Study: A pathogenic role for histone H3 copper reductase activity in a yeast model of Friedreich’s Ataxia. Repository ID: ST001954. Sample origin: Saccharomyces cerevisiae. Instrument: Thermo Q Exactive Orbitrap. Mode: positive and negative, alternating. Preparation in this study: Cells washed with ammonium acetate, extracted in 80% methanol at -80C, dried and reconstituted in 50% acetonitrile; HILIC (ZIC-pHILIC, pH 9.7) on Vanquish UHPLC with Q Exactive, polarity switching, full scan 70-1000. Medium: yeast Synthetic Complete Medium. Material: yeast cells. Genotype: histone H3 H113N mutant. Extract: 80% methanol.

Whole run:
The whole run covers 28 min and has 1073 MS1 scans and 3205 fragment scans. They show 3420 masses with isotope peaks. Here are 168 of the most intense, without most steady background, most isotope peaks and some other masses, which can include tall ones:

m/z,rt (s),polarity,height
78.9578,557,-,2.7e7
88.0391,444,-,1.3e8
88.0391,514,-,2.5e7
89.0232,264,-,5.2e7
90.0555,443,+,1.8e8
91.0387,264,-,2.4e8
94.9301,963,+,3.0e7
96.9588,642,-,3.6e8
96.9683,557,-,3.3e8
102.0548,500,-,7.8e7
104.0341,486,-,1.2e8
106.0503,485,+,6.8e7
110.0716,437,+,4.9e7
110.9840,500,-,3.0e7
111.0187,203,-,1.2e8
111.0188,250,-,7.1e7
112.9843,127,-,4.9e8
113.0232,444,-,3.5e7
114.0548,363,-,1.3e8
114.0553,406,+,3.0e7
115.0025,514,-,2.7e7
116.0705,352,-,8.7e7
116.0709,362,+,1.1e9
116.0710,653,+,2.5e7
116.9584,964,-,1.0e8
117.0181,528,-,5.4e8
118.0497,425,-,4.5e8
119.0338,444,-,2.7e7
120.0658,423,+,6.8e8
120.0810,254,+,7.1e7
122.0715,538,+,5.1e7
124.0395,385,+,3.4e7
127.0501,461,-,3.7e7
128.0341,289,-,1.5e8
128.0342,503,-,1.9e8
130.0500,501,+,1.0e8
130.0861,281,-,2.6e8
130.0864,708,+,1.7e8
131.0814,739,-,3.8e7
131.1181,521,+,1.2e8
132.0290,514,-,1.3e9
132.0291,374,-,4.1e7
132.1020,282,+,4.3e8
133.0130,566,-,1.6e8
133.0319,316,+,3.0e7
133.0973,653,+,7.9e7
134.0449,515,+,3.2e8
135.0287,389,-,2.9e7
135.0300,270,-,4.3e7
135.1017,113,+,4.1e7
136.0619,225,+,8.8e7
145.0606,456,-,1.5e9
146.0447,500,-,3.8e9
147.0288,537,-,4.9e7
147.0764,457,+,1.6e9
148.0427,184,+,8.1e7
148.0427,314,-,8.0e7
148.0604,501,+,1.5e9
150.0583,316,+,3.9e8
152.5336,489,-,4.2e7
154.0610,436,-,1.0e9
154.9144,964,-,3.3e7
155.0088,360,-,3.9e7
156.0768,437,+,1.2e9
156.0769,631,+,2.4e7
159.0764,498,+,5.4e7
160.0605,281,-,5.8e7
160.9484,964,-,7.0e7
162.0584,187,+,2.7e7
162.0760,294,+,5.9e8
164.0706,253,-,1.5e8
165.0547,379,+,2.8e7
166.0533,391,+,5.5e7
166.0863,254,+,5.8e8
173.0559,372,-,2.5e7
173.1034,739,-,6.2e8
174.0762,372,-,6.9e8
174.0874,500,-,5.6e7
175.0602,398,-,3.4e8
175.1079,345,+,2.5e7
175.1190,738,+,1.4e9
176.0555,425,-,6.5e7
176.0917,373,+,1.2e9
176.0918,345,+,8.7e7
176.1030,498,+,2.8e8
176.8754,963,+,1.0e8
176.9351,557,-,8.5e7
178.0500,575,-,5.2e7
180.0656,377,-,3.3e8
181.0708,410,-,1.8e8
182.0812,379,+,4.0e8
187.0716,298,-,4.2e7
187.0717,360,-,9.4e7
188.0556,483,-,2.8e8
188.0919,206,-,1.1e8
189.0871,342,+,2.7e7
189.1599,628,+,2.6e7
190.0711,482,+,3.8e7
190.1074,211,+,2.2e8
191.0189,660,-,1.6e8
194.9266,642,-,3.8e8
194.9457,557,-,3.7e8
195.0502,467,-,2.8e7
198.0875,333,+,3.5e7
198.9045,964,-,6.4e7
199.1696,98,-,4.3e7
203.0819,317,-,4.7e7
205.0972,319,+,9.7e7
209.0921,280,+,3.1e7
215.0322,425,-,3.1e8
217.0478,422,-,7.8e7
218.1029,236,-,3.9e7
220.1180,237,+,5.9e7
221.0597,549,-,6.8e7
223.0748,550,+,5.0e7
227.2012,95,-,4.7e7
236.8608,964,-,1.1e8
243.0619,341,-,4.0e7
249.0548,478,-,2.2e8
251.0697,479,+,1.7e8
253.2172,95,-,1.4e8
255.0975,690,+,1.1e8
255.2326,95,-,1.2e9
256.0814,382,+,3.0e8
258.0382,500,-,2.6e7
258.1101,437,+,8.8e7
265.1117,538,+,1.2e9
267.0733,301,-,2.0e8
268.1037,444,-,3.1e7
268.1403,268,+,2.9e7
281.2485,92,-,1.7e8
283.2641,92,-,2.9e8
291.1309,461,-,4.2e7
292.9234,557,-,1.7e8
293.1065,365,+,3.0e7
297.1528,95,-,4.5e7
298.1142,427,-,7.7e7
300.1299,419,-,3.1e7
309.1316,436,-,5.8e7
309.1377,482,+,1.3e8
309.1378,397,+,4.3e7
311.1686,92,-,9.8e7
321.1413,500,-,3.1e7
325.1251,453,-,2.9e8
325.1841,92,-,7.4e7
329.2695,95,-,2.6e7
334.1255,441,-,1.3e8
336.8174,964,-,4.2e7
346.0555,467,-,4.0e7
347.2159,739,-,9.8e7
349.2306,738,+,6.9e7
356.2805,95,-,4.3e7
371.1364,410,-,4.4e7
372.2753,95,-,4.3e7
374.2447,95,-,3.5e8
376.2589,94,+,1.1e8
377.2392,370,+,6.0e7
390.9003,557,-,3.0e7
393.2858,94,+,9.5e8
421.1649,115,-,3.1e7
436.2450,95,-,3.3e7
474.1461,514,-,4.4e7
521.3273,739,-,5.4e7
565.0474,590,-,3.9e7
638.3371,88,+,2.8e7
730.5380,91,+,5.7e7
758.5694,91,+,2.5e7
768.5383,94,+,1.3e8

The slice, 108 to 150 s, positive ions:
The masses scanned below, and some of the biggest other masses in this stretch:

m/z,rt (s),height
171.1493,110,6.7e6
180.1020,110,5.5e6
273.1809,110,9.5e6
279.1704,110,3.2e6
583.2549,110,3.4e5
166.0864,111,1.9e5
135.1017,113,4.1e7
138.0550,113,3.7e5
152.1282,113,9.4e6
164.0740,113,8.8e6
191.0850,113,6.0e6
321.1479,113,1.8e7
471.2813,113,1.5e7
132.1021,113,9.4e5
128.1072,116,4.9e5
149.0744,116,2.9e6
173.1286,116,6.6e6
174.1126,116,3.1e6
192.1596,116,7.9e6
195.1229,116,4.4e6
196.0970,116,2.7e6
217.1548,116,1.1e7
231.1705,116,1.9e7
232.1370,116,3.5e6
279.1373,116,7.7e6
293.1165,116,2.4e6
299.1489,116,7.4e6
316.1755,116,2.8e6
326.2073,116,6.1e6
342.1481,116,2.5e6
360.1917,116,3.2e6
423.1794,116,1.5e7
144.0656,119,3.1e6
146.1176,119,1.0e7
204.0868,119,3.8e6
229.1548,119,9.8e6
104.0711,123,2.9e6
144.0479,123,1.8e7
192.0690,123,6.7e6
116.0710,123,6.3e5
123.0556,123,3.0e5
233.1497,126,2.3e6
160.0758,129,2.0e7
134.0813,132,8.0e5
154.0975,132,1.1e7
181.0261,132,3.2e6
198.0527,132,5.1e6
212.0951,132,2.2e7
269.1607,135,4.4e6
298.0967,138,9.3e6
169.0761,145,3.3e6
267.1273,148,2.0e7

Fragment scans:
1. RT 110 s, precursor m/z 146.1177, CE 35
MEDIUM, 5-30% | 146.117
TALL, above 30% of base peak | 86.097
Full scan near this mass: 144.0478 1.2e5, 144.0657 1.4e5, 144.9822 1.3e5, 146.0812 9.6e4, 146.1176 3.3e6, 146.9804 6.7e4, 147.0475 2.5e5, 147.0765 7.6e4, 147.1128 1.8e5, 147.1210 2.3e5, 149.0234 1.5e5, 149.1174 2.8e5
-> The ion is C7H16NO2+. Confidence 1.00. Class: Carboxylic acids and derivatives.
Fragment ions:
146.117 C7H16NO2+ precursor
86.097 C5H12N+ (C2H4O2 lost)

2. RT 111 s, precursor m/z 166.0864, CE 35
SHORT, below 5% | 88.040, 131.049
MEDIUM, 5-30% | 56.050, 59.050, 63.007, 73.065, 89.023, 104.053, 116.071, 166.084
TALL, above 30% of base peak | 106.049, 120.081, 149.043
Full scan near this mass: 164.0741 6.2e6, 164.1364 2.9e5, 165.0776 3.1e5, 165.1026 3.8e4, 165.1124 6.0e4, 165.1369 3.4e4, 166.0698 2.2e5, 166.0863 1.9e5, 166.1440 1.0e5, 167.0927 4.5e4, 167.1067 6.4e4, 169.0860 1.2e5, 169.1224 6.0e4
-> Ion C9H12NO2+, likely [M+H]+ of C9H11NO2; structure open. Confidence 0.81. The spectrum may be mixed.
Fragment ions:
120.081 C8H10N+ (CH2O2 lost)
116.071 C5H10NO2+ (C4H2 lost)
88.040 C3H6NO2+ (C6H6 lost)
73.065 C4H9O+ (C5H3NO lost)
59.050 C3H7O+
56.050 C3H6N+
Ranked candidates for C9H11NO2 [M+H]+:
Phenylalanine, NC(Cc1ccccc1)C(=O)O 0.14
none of these 0.86

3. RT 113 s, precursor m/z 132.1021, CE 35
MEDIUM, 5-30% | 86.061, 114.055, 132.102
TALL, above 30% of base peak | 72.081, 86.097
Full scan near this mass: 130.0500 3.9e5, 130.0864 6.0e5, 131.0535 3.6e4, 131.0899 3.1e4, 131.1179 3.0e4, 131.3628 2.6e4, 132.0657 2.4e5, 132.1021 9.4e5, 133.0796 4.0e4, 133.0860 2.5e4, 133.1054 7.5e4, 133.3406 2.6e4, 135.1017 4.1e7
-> Ion C6H14NO2+, likely [M+H]+ of C6H13NO2; structure open. Confidence 0.99.
Fragment ions:
132.102 C6H14NO2+ precursor
86.097 C5H12N+ (CH2O2 lost)
86.061 C4H8NO+ (C2H6O lost)
72.081 C4H10N+ (C2H4O2 lost)
Ranked candidates for C6H13NO2 [M+H]+:
3-Aminocaproic acid, CCCC(N)CC(=O)O 0.12
beta-Homovaline, CC(C)C(N)CC(=O)O 0.06
none of these 0.82

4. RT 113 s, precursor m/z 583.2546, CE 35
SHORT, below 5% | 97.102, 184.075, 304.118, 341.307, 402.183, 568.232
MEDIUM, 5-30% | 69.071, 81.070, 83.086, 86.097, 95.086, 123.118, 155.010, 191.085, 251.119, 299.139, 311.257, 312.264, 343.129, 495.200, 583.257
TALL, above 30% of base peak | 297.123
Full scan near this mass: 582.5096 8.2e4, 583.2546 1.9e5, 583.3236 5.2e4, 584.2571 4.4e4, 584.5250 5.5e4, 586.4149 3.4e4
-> Ion formula probably C33H35N4O6+. Confidence 0.54.
Fragment ions:
583.257 C33H35N4O6+ precursor
495.200 C29H27N4O4+ (C4H8O2 lost)
402.183 C24H24N3O3+
343.129 C18H19N2O5+
304.118 C16H18NO5+
299.139 C17H19N2O3+
297.123 C17H17N2O3+
251.119 C16H15N2O+
191.085 C15H11+
123.118 C9H15+
97.102 C7H13+
95.086 C7H11+
86.097 C5H12N+
83.086 C6H11+
81.070 C6H9+

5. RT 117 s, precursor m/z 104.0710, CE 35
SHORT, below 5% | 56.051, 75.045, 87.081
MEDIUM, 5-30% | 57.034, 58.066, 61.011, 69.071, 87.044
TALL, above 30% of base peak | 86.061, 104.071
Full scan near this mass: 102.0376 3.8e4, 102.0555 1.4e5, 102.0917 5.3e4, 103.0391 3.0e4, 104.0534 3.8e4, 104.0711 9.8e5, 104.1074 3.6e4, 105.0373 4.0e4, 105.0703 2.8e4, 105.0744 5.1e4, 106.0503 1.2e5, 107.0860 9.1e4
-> Ion C4H10NO2+, likely [M+H]+ of C4H9NO2; structure open. Confidence 0.96.
Fragment ions:
104.071 C4H10NO2+ precursor
87.044 C4H7O2+ (NH3 lost)
86.061 C4H8NO+ (H2O lost)
75.045 C3H7O2+ (CH3N lost)
58.066 C3H8N+ (CH2O2 lost)
57.034 C3H5O+ (CH5NO lost)
Ranked candidates for C4H9NO2 [M+H]+:
3-aminoisobutanoic acid, CC(CN)C(=O)O 0.39
none of these 0.61

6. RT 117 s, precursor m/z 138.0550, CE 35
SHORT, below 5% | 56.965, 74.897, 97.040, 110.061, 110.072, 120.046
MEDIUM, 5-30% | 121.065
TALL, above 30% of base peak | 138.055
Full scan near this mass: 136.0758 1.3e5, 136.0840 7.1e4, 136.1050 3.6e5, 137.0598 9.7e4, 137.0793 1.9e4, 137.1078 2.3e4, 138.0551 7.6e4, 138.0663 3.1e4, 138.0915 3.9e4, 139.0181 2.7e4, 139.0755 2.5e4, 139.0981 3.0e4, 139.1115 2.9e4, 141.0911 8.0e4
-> The ion is C7H8NO2+.

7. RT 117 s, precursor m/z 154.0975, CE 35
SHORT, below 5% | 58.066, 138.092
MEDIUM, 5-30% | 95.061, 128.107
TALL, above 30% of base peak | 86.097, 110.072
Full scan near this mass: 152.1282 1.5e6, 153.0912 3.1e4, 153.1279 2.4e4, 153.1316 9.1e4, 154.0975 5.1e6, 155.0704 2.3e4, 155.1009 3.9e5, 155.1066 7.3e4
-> The ion is C7H12N3O+. Confidence 0.99.
Fragment ions:
110.072 C5H8N3+ (C2H4O lost)
95.061 C5H7N2+ (C2H5NO lost)
86.097 C5H12N+ (C2N2O lost)

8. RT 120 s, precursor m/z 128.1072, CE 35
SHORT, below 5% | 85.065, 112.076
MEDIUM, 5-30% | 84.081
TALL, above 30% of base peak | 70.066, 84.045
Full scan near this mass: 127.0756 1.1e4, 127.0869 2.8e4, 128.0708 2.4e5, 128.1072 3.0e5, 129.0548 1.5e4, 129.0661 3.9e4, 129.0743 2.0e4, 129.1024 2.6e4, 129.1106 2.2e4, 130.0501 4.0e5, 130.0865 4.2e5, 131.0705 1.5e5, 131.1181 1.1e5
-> The ion is C7H14NO+. Confidence 1.00.
Fragment ions:
84.081 C5H10N+ (C2H4O lost)
84.045 C4H6NO+ (C3H8 lost)
70.066 C4H8N+ (C3H6O lost)

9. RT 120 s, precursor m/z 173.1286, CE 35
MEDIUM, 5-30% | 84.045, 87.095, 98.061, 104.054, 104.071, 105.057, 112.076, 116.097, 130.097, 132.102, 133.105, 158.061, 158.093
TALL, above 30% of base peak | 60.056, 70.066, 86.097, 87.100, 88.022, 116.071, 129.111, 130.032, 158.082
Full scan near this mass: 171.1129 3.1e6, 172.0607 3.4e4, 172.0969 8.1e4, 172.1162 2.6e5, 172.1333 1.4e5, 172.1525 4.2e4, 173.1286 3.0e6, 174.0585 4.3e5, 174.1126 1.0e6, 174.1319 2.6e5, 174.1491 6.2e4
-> Ion formula probably C8H17N2O2+. This ion alone may not settle the call. Much of the strong signal is not assigned to this ion.

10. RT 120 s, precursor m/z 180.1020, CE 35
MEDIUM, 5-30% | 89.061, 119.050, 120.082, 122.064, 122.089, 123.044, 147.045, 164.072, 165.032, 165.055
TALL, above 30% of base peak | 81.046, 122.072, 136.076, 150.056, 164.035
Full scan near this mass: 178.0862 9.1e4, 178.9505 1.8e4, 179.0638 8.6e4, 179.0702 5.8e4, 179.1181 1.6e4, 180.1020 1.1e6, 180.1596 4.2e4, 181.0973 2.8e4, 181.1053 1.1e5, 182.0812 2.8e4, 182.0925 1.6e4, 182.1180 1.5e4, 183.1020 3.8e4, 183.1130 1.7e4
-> The ion is C10H14NO2+.

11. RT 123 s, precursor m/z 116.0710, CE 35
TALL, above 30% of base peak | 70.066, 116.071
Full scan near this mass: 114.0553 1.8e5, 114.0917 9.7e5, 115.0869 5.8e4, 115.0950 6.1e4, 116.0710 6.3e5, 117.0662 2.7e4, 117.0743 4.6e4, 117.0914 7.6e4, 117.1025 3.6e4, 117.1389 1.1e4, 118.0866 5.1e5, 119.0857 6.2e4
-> The ion is C5H10NO2+. Confidence 1.00. Class: Carboxylic acids and derivatives.
Fragment ions:
116.071 C5H10NO2+ precursor
70.066 C4H8N+ (CH2O2 lost)
Ranked candidates for C5H9NO2 [M+H]+:
Proline, O=C(O)C1CCCN1 0.32
none of these 0.68

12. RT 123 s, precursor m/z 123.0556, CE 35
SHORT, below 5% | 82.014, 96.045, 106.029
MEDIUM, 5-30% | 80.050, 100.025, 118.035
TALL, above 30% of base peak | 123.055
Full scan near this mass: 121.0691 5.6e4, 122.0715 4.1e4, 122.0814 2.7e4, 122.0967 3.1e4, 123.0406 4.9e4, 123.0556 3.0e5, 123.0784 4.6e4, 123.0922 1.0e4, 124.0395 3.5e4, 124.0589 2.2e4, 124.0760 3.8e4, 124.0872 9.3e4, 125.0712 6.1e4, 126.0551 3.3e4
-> The ion is C6H7N2O+.

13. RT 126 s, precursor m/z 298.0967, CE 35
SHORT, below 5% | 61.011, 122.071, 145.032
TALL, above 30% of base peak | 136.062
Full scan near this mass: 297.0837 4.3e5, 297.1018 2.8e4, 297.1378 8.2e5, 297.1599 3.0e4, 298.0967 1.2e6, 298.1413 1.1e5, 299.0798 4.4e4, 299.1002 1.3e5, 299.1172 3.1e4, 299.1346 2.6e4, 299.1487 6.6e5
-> [M+H]+, C11H15N5O3S, CSCC1OC(n2cnc3c(N)ncnc32)C(O)C1O, 5'-methylthioadenosine [level 2].
Fragment ions:
145.032 C6H9O2S+
136.062 C5H6N5+ protonated adenine
61.011 C2H5S+

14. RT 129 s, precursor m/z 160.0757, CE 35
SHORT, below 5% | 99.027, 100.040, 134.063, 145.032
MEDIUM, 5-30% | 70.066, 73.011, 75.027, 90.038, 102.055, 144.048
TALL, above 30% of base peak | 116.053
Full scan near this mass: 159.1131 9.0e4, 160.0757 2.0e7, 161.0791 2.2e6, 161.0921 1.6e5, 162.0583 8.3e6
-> Ion formula probably C10H10NO+. Much of the strong signal is not assigned to this ion.

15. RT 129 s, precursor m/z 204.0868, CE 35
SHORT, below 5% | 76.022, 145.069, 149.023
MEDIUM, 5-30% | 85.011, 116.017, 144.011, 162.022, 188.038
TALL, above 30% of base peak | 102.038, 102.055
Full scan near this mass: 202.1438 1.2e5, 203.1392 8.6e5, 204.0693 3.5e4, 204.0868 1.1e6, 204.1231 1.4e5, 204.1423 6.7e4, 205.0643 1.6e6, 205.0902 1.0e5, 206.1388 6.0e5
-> Ion formula probably C8H14NO5+. This spectrum alone may not be enough to confirm it. Much of the strong signal is not assigned to this ion.

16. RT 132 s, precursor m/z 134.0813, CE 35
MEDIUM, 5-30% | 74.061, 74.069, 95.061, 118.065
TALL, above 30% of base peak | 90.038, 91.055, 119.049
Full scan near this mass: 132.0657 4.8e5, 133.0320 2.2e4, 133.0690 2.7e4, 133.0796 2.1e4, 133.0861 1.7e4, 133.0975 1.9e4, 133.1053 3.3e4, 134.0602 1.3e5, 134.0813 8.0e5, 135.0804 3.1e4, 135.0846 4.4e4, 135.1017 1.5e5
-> Losses from the precursor: C2H4O2 to 74.061. Low-mass fragments fit 74.061 C3H8NO+. No confident formula. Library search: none.

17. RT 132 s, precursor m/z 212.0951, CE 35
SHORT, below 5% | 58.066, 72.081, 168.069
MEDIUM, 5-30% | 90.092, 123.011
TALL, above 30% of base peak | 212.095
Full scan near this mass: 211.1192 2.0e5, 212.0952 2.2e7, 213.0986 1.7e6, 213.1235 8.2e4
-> The ion is C7H18NO4S+. Confidence 1.00.
Fragment ions:
212.095 C7H18NO4S+ precursor
168.069 C5H14NO3S+ (C2H4O lost)
123.011 C3H7O3S+ (C4H11NO lost)
90.092 C4H12NO+
72.081 C4H10N+
58.066 C3H8N+

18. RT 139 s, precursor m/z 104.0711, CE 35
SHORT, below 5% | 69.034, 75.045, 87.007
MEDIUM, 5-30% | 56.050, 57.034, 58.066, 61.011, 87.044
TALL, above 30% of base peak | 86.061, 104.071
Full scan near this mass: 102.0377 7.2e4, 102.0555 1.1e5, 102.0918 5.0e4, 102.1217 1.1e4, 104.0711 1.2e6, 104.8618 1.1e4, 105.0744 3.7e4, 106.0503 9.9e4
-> [M+H]+ of C4H9NO2; a weak lead is 3-aminoisobutanoic acid, CC(CN)C(=O)O or something close to it. Confidence 0.68.
Fragment ions:
104.071 C4H10NO2+ precursor
87.044 C4H7O2+ (NH3 lost)
86.061 C4H8NO+ (H2O lost)
75.045 C3H7O2+ (CH3N lost)
69.034 C4H5O+ (H2O + NH3 lost)
58.066 C3H8N+ (CH2O2 lost)
57.034 C3H5O+ (CH5NO lost)
56.050 C3H6N+ (CH4O2 lost)
Ranked candidates for C4H9NO2 [M+H]+:
3-aminoisobutanoic acid, CC(CN)C(=O)O 0.39
none of these 0.61

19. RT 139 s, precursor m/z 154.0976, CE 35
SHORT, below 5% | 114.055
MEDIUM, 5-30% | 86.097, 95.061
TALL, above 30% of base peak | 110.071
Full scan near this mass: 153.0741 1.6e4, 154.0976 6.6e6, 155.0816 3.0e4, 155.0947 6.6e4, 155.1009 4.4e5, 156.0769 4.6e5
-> The ion is C7H12N3O+. Confidence 0.99.
Fragment ions:
110.071 C5H8N3+ (C2H4O lost)
95.061 C5H7N2+ (C2H5NO lost)
86.097 C5H12N+ (C2N2O lost)

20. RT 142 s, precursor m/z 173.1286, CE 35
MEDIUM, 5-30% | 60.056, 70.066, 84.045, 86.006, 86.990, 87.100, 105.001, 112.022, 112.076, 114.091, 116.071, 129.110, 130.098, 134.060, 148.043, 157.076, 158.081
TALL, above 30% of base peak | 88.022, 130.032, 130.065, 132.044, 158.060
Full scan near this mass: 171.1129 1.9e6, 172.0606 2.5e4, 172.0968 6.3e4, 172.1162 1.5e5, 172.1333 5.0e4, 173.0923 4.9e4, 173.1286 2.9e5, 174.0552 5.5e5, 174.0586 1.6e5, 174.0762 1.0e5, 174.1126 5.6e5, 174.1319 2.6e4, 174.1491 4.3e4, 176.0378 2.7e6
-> Ion formula probably C8H17N2O2+. Much of the strong signal is not assigned to this ion.

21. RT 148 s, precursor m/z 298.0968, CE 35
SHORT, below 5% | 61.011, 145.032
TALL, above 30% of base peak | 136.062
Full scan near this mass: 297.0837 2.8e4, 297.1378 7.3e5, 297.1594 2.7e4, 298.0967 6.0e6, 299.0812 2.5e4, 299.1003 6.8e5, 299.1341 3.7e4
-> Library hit: 5'-methylthioadenosine; C11H15N5O3S; [M+H]+; CSCC1OC(n2cnc3c(N)ncnc32)C(O)C1O.
Fragment ions:
145.032 C6H9O2S+
136.062 C5H6N5+ protonated adenine
61.011 C2H5S+

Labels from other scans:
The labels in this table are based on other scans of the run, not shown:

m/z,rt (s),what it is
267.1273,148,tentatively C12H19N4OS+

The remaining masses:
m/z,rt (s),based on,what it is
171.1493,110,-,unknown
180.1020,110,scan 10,probably C10H14NO2+
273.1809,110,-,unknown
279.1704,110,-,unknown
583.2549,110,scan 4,tentatively C33H35N4O6+
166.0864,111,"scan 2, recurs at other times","probably C9H11NO2 [M+H]+ (the spectrum may be mixed) (perhaps background, or a peak's tail)"
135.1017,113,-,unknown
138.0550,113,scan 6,probably C7H8NO2+
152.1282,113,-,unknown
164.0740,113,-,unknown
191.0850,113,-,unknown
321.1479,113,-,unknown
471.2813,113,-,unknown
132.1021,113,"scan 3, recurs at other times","probably C6H13NO2 [M+H]+ (perhaps background, or a peak's tail)"
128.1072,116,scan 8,C7H14NO+
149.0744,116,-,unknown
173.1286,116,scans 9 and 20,tentatively C8H17N2O2+ (the spectrum may be mixed)
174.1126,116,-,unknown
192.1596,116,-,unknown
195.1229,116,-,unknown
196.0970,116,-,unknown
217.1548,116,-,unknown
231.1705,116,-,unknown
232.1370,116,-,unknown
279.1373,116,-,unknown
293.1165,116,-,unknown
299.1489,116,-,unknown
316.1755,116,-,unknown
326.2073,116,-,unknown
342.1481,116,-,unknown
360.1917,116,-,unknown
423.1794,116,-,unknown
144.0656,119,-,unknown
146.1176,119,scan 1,C7H16NO2+
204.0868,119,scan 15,tentatively C8H14NO5+ (the spectrum may be mixed)
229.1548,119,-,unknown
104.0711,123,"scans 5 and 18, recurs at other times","tentatively 3-aminoisobutanoic acid or an isomer, C4H9NO2 [M+H]+ (perhaps background, or a peak's tail)"
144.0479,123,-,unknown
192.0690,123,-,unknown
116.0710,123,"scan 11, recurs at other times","C5H10NO2+ (perhaps background, or a peak's tail)"
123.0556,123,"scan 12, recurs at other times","probably C6H7N2O+ (perhaps background, or a peak's tail)"
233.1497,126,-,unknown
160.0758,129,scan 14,tentatively C10H10NO+ (the spectrum may be mixed)
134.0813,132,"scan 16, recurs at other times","unknown (perhaps background, or a peak's tail)"
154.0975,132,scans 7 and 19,C7H12N3O+
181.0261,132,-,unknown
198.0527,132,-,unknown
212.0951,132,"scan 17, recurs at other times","C7H18NO4S+ (perhaps background, or a peak's tail)"
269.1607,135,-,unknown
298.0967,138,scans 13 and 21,"putatively 5'-methylthioadenosine, C11H15N5O3S [M+H]+"
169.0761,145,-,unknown